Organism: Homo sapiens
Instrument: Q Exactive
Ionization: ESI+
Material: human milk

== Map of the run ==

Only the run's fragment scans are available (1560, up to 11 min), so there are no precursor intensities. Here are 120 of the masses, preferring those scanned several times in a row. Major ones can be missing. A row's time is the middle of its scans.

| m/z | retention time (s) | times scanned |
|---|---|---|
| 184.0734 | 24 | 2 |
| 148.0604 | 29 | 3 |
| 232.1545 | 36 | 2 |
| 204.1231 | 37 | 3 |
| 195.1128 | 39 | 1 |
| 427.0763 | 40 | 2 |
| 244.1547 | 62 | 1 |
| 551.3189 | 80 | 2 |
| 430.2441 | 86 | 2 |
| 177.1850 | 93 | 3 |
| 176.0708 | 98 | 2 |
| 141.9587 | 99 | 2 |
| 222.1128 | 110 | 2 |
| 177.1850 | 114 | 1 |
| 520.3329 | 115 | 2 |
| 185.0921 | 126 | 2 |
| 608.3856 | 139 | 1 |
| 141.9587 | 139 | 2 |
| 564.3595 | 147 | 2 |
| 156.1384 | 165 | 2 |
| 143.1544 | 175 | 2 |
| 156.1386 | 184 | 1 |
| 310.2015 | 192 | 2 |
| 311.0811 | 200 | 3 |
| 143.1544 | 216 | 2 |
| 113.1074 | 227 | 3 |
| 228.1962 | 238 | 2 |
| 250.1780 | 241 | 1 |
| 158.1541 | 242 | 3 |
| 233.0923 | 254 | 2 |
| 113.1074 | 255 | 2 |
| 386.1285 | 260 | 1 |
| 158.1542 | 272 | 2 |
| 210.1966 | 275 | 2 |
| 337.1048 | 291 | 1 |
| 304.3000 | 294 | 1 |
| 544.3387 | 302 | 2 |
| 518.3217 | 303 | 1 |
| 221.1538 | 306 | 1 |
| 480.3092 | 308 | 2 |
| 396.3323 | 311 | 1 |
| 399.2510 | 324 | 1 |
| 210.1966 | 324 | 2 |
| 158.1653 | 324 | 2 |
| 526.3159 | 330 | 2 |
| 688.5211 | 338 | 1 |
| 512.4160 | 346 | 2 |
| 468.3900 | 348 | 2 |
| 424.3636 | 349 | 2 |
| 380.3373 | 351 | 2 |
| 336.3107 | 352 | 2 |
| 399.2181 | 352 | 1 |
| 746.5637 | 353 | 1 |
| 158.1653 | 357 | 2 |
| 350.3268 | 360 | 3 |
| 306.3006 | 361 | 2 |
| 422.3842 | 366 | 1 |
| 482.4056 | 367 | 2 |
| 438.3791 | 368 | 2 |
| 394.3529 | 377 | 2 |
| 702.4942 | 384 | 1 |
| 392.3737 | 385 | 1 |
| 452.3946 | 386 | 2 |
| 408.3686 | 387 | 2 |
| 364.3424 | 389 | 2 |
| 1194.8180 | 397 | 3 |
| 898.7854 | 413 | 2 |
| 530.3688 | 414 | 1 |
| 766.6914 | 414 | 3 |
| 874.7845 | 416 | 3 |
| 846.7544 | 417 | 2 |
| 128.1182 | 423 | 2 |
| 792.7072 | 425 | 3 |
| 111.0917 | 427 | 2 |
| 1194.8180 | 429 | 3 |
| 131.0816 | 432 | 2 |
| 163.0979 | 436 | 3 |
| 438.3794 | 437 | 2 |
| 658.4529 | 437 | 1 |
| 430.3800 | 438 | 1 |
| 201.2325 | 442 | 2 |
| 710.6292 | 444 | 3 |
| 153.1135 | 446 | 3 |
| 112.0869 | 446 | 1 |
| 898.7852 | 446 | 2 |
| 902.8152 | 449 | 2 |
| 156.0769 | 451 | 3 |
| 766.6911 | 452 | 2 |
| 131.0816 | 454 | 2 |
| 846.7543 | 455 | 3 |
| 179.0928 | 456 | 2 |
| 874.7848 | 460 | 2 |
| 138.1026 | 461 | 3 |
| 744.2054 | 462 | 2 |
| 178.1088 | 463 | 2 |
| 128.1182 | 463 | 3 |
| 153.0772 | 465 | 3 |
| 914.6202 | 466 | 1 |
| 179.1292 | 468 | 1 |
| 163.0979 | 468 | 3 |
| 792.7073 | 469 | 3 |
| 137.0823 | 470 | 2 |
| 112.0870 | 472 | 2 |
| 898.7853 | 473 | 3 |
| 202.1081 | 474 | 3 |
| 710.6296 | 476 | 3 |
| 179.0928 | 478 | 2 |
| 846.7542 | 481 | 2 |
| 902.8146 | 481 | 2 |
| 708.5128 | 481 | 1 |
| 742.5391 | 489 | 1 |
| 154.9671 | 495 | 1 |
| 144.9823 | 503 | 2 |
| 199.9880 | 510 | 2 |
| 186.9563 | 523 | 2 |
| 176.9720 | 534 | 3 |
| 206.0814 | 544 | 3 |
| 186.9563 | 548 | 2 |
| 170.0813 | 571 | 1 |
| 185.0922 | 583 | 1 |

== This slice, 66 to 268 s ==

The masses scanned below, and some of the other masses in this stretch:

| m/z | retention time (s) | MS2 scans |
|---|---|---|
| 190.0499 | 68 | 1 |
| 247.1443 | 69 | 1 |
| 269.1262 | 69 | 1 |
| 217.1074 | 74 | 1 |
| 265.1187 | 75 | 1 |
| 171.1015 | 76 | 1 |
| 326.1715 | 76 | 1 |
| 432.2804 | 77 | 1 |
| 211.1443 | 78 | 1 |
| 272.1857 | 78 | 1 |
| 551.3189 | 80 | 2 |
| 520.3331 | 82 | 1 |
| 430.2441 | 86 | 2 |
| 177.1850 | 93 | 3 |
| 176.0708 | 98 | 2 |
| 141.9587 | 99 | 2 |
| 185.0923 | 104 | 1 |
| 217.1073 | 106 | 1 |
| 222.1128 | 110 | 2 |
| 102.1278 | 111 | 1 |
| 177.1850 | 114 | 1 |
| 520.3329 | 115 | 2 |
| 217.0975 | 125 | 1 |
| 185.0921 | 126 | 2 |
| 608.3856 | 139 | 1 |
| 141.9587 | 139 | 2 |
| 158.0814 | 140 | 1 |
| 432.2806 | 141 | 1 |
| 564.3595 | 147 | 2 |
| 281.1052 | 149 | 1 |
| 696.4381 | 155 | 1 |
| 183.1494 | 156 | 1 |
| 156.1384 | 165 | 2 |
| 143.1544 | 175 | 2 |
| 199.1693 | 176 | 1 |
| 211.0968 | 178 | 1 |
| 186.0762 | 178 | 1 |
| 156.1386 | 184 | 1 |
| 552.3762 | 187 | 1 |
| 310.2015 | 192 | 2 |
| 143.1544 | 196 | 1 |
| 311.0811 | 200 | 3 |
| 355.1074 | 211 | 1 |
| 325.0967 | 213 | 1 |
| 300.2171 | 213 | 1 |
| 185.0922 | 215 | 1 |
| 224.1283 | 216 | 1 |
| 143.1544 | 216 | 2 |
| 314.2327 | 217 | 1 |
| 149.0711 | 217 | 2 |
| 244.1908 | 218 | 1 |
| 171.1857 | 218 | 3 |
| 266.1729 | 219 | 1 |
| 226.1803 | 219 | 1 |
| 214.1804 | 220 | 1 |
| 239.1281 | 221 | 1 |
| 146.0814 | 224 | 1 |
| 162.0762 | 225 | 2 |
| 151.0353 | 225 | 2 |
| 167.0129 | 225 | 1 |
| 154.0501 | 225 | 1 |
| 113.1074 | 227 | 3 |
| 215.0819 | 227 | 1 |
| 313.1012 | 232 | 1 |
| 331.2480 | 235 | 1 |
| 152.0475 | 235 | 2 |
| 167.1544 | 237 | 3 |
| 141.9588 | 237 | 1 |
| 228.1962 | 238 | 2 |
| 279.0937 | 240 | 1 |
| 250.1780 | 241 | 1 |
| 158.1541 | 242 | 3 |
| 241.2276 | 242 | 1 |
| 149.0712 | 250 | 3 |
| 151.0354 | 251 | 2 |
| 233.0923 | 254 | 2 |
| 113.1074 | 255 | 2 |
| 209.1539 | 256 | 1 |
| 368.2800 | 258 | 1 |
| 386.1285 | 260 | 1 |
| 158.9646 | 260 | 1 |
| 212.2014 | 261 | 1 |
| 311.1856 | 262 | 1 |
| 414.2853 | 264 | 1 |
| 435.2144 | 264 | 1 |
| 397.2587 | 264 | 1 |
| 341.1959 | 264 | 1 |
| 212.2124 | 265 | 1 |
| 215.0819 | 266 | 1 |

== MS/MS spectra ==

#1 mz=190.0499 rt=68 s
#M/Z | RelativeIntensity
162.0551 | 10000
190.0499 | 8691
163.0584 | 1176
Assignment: Ion C10H8NO3+, likely [M+H]+ of C10H7NO3; structure open.
Possible structures for C10H7NO3 [M+H]+ (probability):
  Kynurenic acid, O=C(O)c1cc(=O)c2ccccc2[nH]1, p=41%
  (8-hydroxyquinolin-2-yl) formate, O=COc1ccc2cccc(O)c2n1, p=4%
  other, p=55%

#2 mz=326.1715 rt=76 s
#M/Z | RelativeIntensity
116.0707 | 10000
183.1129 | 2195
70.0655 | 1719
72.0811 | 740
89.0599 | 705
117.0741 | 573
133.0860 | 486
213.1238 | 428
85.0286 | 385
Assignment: The ion is C15H24N3O5+.
Possible structures (probability):
  Glu-Val-Pro, CC(C)C(NC(=O)C(N)CCC(=O)O)C(=O)N1CCCC1C(=O)O as [M+H-H2O]+, p=10%
  CC(C)C(NC(=O)C1CCC(=O)N1)C(=O)N1CCCC1C(=O)O as [M+H]+ (in silico), p=7%
  other, p=83%

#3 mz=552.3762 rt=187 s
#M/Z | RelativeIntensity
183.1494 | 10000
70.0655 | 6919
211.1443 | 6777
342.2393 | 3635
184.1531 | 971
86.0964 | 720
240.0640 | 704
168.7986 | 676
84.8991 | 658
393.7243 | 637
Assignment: Ion C28H50N5O6+, likely [M+H]+ of C28H49N5O6; structure open.

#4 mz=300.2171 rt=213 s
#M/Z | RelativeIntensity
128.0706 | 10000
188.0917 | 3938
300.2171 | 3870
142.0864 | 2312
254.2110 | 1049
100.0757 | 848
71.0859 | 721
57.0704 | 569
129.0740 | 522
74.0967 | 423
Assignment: Ion C16H30NO4+, likely [M+H]+ of C16H29NO4; structure open. Likely class: Carboxylic acids and derivatives.
Possible structures for C16H29NO4 [M+H]+ (probability):
  4-(2-ethylhexoxy)-4-oxo-2-pyrrolidin-1-ylbutanoic acid, CCCCC(CC)COC(=O)CC(C(=O)O)N1CCCC1, p=22%
  CCCCC(CC)COC(=O)CCN1CCCC1C(=O)O (in silico), p=8%
  other, p=70%

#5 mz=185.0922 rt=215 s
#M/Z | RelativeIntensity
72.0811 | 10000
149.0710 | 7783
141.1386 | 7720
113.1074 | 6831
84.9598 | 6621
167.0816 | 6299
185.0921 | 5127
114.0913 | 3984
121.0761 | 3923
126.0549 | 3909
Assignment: Ion C8H13N2O3+, likely [M+H]+ of C8H12N2O3; structure open.
Possible structures for C8H12N2O3 [M+H]+ (probability):
  4-pyrazin-2-ylbutane-1,2,3-triol, OCC(O)C(O)Cc1cnccn1, p=18%
  3-[3-(hydroxymethyl)pyrazin-2-yl]propane-1,2-diol, OCc1nccnc1CC(O)CO, p=3%
  [5,6-bis(hydroxymethyl)-3-methylpyrazin-2-yl]methanol, Cc1nc(CO)c(CO)nc1CO, p=3%
  other, p=76%

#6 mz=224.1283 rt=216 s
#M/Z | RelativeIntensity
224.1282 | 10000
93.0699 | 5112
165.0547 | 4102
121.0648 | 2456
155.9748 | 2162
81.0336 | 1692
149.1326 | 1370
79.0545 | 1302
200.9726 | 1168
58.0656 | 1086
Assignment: The ion is C12H18NO3+. A better scan would help confirm this.

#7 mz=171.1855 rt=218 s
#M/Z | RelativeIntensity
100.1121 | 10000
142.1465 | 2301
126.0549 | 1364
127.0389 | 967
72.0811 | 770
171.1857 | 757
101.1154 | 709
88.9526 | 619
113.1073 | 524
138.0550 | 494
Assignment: Ion C10H23N2+, likely [M+H]+ of C10H22N2; structure open.

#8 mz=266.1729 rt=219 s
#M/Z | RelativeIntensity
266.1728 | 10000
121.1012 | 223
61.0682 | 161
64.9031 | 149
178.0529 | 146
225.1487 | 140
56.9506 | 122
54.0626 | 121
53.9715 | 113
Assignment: Tentative composition C13H25NNaO3+. This ion alone may not settle the call.

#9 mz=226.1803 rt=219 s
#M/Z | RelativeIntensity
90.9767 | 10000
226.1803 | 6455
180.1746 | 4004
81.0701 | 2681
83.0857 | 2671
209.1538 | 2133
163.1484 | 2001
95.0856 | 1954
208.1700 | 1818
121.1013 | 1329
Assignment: Tentative composition C13H24NO2+.

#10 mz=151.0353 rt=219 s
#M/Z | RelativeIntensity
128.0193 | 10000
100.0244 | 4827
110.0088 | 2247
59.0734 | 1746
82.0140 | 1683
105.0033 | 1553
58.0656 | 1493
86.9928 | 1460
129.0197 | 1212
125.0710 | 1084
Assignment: Probably not a sample metabolite as such: magnesium adduct ion, MgC5H7N2O2+. A better scan would help confirm this.

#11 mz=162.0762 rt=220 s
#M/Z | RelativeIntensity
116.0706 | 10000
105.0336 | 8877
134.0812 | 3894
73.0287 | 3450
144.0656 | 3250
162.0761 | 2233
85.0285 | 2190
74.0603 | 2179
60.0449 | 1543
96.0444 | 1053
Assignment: Ion C6H12NO4+, likely [M+H]+ of C6H11NO4; structure open.

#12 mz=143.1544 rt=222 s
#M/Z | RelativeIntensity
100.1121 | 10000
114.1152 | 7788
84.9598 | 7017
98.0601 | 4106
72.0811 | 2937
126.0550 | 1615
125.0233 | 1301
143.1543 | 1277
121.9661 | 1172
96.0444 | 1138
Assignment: Ion C8H19N2+, likely [M+H]+ of C8H18N2; structure open.

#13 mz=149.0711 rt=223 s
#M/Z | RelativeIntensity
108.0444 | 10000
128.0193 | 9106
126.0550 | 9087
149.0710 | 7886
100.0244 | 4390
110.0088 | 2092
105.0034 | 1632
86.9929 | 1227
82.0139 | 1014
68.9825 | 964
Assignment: Tentative composition C8H9N2O+. Much of the strong signal is not assigned to this ion.

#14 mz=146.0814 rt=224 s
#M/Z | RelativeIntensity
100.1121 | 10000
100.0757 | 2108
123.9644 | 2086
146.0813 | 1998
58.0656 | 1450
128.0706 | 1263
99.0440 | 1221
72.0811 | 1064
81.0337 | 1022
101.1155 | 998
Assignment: Tentative composition C6H12NO3+.

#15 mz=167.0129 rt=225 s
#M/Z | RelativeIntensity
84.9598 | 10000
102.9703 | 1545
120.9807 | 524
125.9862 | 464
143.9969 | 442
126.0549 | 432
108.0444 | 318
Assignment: Likely inorganic or metal-containing ion.

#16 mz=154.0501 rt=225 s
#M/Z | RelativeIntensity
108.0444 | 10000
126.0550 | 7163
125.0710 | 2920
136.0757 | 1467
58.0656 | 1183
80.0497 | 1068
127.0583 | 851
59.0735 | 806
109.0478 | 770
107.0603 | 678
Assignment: Ion C7H8NO3+, likely [M+H]+ of C7H7NO3; structure open.

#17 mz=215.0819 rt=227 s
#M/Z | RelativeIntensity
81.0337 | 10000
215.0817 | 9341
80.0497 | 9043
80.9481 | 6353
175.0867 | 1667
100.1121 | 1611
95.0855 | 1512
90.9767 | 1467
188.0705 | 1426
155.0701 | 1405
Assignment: The ion is C12H11N2O2+. A better scan would help confirm this.

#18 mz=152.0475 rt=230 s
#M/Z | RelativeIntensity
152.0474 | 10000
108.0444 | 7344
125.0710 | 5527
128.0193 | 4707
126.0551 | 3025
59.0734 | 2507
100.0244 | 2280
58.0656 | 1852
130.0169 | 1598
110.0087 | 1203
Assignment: Fragments with one fitting formula: 108.0444 C6H6NO+, 58.0656 C3H8N+.

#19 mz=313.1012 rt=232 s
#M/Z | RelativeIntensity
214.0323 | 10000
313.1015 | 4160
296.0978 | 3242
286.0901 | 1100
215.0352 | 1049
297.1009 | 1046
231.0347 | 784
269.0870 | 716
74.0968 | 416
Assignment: Tentative composition C17H17N2O2S+.

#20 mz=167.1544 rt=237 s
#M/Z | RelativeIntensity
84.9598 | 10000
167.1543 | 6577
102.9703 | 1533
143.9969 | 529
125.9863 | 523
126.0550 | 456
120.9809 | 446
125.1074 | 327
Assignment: Tentative composition C10H19N2+. This ion alone may not settle the call. Much of the strong signal is not assigned to this ion.

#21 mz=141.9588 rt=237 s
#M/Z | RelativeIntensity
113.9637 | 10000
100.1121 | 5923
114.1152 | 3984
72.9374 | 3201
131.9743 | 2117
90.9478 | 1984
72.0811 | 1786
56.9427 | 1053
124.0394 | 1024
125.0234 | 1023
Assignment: Likely inorganic or metal-containing ion.

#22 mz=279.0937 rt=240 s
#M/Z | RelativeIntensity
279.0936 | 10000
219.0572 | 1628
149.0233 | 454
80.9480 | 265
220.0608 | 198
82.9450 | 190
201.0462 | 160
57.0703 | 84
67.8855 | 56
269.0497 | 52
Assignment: Tentative composition C18H16OP+.

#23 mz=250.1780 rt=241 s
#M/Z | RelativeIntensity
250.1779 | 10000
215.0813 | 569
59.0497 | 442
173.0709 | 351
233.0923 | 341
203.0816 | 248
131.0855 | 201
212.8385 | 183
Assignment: The ion is C13H25NNaO2+. This ion alone may not settle the call.

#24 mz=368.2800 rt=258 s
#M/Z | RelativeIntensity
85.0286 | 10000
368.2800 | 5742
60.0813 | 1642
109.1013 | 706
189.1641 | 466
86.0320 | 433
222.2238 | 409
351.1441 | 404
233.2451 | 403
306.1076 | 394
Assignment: The ion is C21H38NO4+. Likely class: Fatty Acyls.

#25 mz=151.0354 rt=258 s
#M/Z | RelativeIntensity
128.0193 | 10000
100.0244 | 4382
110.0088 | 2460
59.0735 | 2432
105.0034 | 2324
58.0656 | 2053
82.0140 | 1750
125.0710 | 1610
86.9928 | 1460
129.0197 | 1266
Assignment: Probably not a sample metabolite as such: magnesium adduct ion, MgC5H7N2O2+. A better scan would help confirm this.

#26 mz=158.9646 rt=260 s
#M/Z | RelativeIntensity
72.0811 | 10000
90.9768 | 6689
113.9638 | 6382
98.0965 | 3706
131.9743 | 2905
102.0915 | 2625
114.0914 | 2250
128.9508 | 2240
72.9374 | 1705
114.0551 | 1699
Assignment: Likely salt cluster ion. A better scan would help confirm this.

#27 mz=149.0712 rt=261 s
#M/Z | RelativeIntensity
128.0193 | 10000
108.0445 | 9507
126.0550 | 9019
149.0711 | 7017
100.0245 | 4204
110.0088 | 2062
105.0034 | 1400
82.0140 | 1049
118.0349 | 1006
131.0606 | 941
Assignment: Tentative composition C8H9N2O+. Much of the strong signal is not assigned to this ion.

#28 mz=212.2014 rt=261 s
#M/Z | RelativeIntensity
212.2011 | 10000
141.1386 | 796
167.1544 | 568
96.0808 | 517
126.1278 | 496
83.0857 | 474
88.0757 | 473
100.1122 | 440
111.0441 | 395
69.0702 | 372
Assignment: Tentative composition C13H26NO+.

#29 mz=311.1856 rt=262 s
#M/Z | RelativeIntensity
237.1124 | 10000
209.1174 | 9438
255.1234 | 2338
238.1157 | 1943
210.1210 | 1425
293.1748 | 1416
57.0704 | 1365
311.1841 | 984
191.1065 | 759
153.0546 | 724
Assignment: Ion C17H27O5+, likely [M+H]+ of C17H26O5; structure open.

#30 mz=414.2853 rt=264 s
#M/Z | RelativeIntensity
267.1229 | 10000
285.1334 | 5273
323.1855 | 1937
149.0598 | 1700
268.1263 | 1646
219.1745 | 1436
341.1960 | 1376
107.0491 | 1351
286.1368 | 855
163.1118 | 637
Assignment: The ion is C22H40NO6+. Much of the strong signal is not assigned to this ion.

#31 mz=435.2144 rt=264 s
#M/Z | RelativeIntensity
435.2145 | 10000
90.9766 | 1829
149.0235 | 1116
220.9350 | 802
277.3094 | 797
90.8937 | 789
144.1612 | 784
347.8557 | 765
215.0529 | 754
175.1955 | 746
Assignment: The ion is C22H36KO6+. This ion alone may not settle the call.

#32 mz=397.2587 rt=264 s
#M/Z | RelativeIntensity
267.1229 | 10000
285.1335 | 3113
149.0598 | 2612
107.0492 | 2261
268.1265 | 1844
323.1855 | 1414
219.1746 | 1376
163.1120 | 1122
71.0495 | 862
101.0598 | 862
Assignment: Likely CC(C)(C)c1cc(CCC(=O)OCC(CO)(CO)CO)cc(C(C)(C)C)c1O (C22H36O6, [M+H]+).
Possible structures for C22H36O6 [M+H]+ (probability):
  CC(C)(C)c1cc(CCC(=O)OCC(CO)(CO)CO)cc(C(C)(C)C)c1O, p=70%
  CC(C)(C)c1cc(CCC(=O)C(O)C(CO)(CO)CO)cc(C(C)(C)C)c1O, p=3%
  other, p=27%

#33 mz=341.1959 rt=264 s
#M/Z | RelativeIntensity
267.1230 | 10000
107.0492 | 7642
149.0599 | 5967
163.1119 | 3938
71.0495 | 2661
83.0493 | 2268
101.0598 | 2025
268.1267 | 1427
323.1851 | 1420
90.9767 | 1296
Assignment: The ion is C18H29O6+.

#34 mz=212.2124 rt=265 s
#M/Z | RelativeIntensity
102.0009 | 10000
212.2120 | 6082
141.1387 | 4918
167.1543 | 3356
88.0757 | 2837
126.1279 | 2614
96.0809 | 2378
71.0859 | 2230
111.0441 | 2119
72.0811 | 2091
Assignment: Tentative composition C12H26N3+. This ion alone may not settle the call.

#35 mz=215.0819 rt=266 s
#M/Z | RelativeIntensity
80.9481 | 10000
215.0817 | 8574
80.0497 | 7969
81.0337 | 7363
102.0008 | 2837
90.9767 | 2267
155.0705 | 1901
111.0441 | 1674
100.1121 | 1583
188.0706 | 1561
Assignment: Tentative composition C12H11N2O2+. This ion alone may not settle the call.

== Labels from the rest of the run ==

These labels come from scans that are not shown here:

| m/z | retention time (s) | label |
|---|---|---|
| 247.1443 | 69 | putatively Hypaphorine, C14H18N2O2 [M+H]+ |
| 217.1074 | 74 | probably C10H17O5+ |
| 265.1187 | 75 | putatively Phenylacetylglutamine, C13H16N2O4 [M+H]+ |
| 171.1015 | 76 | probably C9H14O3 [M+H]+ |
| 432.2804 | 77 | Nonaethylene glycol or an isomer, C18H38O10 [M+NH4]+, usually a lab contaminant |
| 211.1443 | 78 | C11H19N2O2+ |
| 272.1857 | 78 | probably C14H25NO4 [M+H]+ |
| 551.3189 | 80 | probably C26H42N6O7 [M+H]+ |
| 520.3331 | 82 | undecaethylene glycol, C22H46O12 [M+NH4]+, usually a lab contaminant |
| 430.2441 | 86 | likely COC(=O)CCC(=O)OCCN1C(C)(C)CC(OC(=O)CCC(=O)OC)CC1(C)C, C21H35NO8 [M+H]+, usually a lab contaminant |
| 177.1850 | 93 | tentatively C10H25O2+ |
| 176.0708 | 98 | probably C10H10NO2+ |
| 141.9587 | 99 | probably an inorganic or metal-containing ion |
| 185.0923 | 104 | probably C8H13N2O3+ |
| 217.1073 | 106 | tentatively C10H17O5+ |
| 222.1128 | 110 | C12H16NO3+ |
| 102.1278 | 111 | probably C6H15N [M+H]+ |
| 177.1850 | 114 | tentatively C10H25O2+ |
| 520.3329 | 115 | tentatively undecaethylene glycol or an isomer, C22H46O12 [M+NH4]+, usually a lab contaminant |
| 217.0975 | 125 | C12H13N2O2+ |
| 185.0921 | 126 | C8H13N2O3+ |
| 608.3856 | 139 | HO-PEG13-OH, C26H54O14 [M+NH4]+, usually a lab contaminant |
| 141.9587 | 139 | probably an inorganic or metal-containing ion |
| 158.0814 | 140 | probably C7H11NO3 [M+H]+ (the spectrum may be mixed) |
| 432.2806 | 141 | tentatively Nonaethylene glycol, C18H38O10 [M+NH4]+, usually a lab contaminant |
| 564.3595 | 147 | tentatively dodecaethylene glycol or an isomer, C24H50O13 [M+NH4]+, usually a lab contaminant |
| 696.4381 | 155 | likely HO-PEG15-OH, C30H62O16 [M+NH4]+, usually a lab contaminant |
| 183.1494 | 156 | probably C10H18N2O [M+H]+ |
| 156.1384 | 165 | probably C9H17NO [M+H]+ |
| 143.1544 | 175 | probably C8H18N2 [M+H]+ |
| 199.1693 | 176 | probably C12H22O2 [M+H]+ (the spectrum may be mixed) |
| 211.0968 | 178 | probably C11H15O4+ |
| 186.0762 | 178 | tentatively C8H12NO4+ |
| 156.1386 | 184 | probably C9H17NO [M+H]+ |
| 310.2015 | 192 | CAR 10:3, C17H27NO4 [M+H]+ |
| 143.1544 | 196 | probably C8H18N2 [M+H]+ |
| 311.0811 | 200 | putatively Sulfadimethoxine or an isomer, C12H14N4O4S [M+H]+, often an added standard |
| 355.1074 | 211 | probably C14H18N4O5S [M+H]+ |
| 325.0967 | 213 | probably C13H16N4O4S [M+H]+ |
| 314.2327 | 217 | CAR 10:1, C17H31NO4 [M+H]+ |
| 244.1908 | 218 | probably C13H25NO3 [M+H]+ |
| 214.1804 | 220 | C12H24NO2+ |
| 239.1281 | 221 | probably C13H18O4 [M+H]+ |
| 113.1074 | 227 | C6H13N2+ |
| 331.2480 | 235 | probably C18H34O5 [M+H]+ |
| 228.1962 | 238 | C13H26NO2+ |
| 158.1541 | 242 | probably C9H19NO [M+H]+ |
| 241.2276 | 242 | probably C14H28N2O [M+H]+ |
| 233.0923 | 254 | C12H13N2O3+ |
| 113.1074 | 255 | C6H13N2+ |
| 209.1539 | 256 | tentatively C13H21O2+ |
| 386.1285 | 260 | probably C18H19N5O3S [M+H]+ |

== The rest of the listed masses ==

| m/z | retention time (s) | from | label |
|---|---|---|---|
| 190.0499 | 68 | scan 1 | probably C10H7NO3 [M+H]+ |
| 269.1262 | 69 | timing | probably [M+Na]+ of the molecule that gives 247.1443 (putatively Hypaphorine) |
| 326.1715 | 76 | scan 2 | C15H24N3O5+ |
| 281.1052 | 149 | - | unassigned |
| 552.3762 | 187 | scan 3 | probably C28H49N5O6 [M+H]+ |
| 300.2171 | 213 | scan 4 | probably C16H29NO4 [M+H]+ |
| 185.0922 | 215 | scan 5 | probably C8H12N2O3 [M+H]+ |
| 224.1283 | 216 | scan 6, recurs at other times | probably C12H18NO3+ (perhaps background, or a peak's tail) |
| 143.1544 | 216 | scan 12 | probably C8H18N2 [M+H]+ |
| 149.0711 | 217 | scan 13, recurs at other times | tentatively C8H9N2O+ (the spectrum may be mixed) (perhaps background, or a peak's tail) |
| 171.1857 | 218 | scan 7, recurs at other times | probably C10H22N2 [M+H]+ (perhaps background, or a peak's tail) |
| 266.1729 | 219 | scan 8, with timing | probably [M+Na]+ of the molecule that gives 244.1908 (C13H25NO3) |
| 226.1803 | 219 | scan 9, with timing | probably [M+H-H2O]+ of the molecule that gives 244.1908 (C13H25NO3) |
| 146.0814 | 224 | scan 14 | tentatively C6H12NO3+ |
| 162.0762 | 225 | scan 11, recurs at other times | probably C6H11NO4 [M+H]+ (perhaps background, or a peak's tail) |
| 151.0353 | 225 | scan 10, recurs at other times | probably a magnesium adduct ion (perhaps background, or a peak's tail) |
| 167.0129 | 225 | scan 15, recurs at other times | probably an inorganic or metal-containing ion (perhaps background, or a peak's tail) |
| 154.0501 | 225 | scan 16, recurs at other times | probably C7H7NO3 [M+H]+ (perhaps background, or a peak's tail) |
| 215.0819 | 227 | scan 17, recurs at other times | probably C12H11N2O2+ (perhaps background, or a peak's tail) |
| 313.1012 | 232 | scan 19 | tentatively C17H17N2O2S+ |
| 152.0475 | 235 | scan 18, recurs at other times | unassigned (perhaps background, or a peak's tail) |
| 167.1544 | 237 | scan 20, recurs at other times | tentatively C10H19N2+ (the spectrum may be mixed) (perhaps background, or a peak's tail) |
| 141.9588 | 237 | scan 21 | probably an inorganic or metal-containing ion |
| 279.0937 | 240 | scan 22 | tentatively C18H16OP+ |
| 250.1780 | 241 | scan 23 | probably C13H25NNaO2+ |
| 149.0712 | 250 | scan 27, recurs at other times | tentatively C8H9N2O+ (the spectrum may be mixed) (perhaps background, or a peak's tail) |
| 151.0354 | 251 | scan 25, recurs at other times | probably a magnesium adduct ion (perhaps background, or a peak's tail) |
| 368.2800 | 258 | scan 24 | C21H38NO4+ |
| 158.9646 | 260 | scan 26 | probably a salt cluster ion |
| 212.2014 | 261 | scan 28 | tentatively C13H26NO+ |
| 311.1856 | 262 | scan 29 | probably C17H26O5 [M+H]+ |
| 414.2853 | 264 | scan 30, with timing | probably [M+NH4]+ of the molecule that gives 397.2587 (C22H36O6), usually a lab contaminant |
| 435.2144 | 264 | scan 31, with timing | probably [M+K]+ of the molecule that gives 397.2587 (C22H36O6), usually a lab contaminant |
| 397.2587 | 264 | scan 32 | likely CC(C)(C)c1cc(CCC(=O)OCC(CO)(CO)CO)cc(C(C)(C)C)c1O, C22H36O6 [M+H]+, usually a lab contaminant |
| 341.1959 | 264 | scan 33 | C18H29O6+ |
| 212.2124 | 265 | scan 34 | tentatively C12H26N3+ |
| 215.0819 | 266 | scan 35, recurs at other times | tentatively C12H11N2O2+ (perhaps background, or a peak's tail) |

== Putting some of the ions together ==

- At 69 s, 2 masses probably come from one molecule, putatively Hypaphorine (C14H18N2O2): 247.1443 [M+H]+ and 269.1262 [M+Na]+.
- At 218 s, 3 masses probably come from one molecule, C13H25NO3: 244.1908 [M+H]+, 266.1729 [M+Na]+ and 226.1803 [M+H-H2O]+.
- At 264 s, 3 masses probably come from one molecule, likely CC(C)(C)c1cc(CCC(=O)OCC(CO)(CO)CO)cc(C(C)(C)C)c1O (C22H36O6), usually a lab contaminant: 397.2587 [M+H]+, 414.2853 [M+NH4]+ and 435.2144 [M+K]+.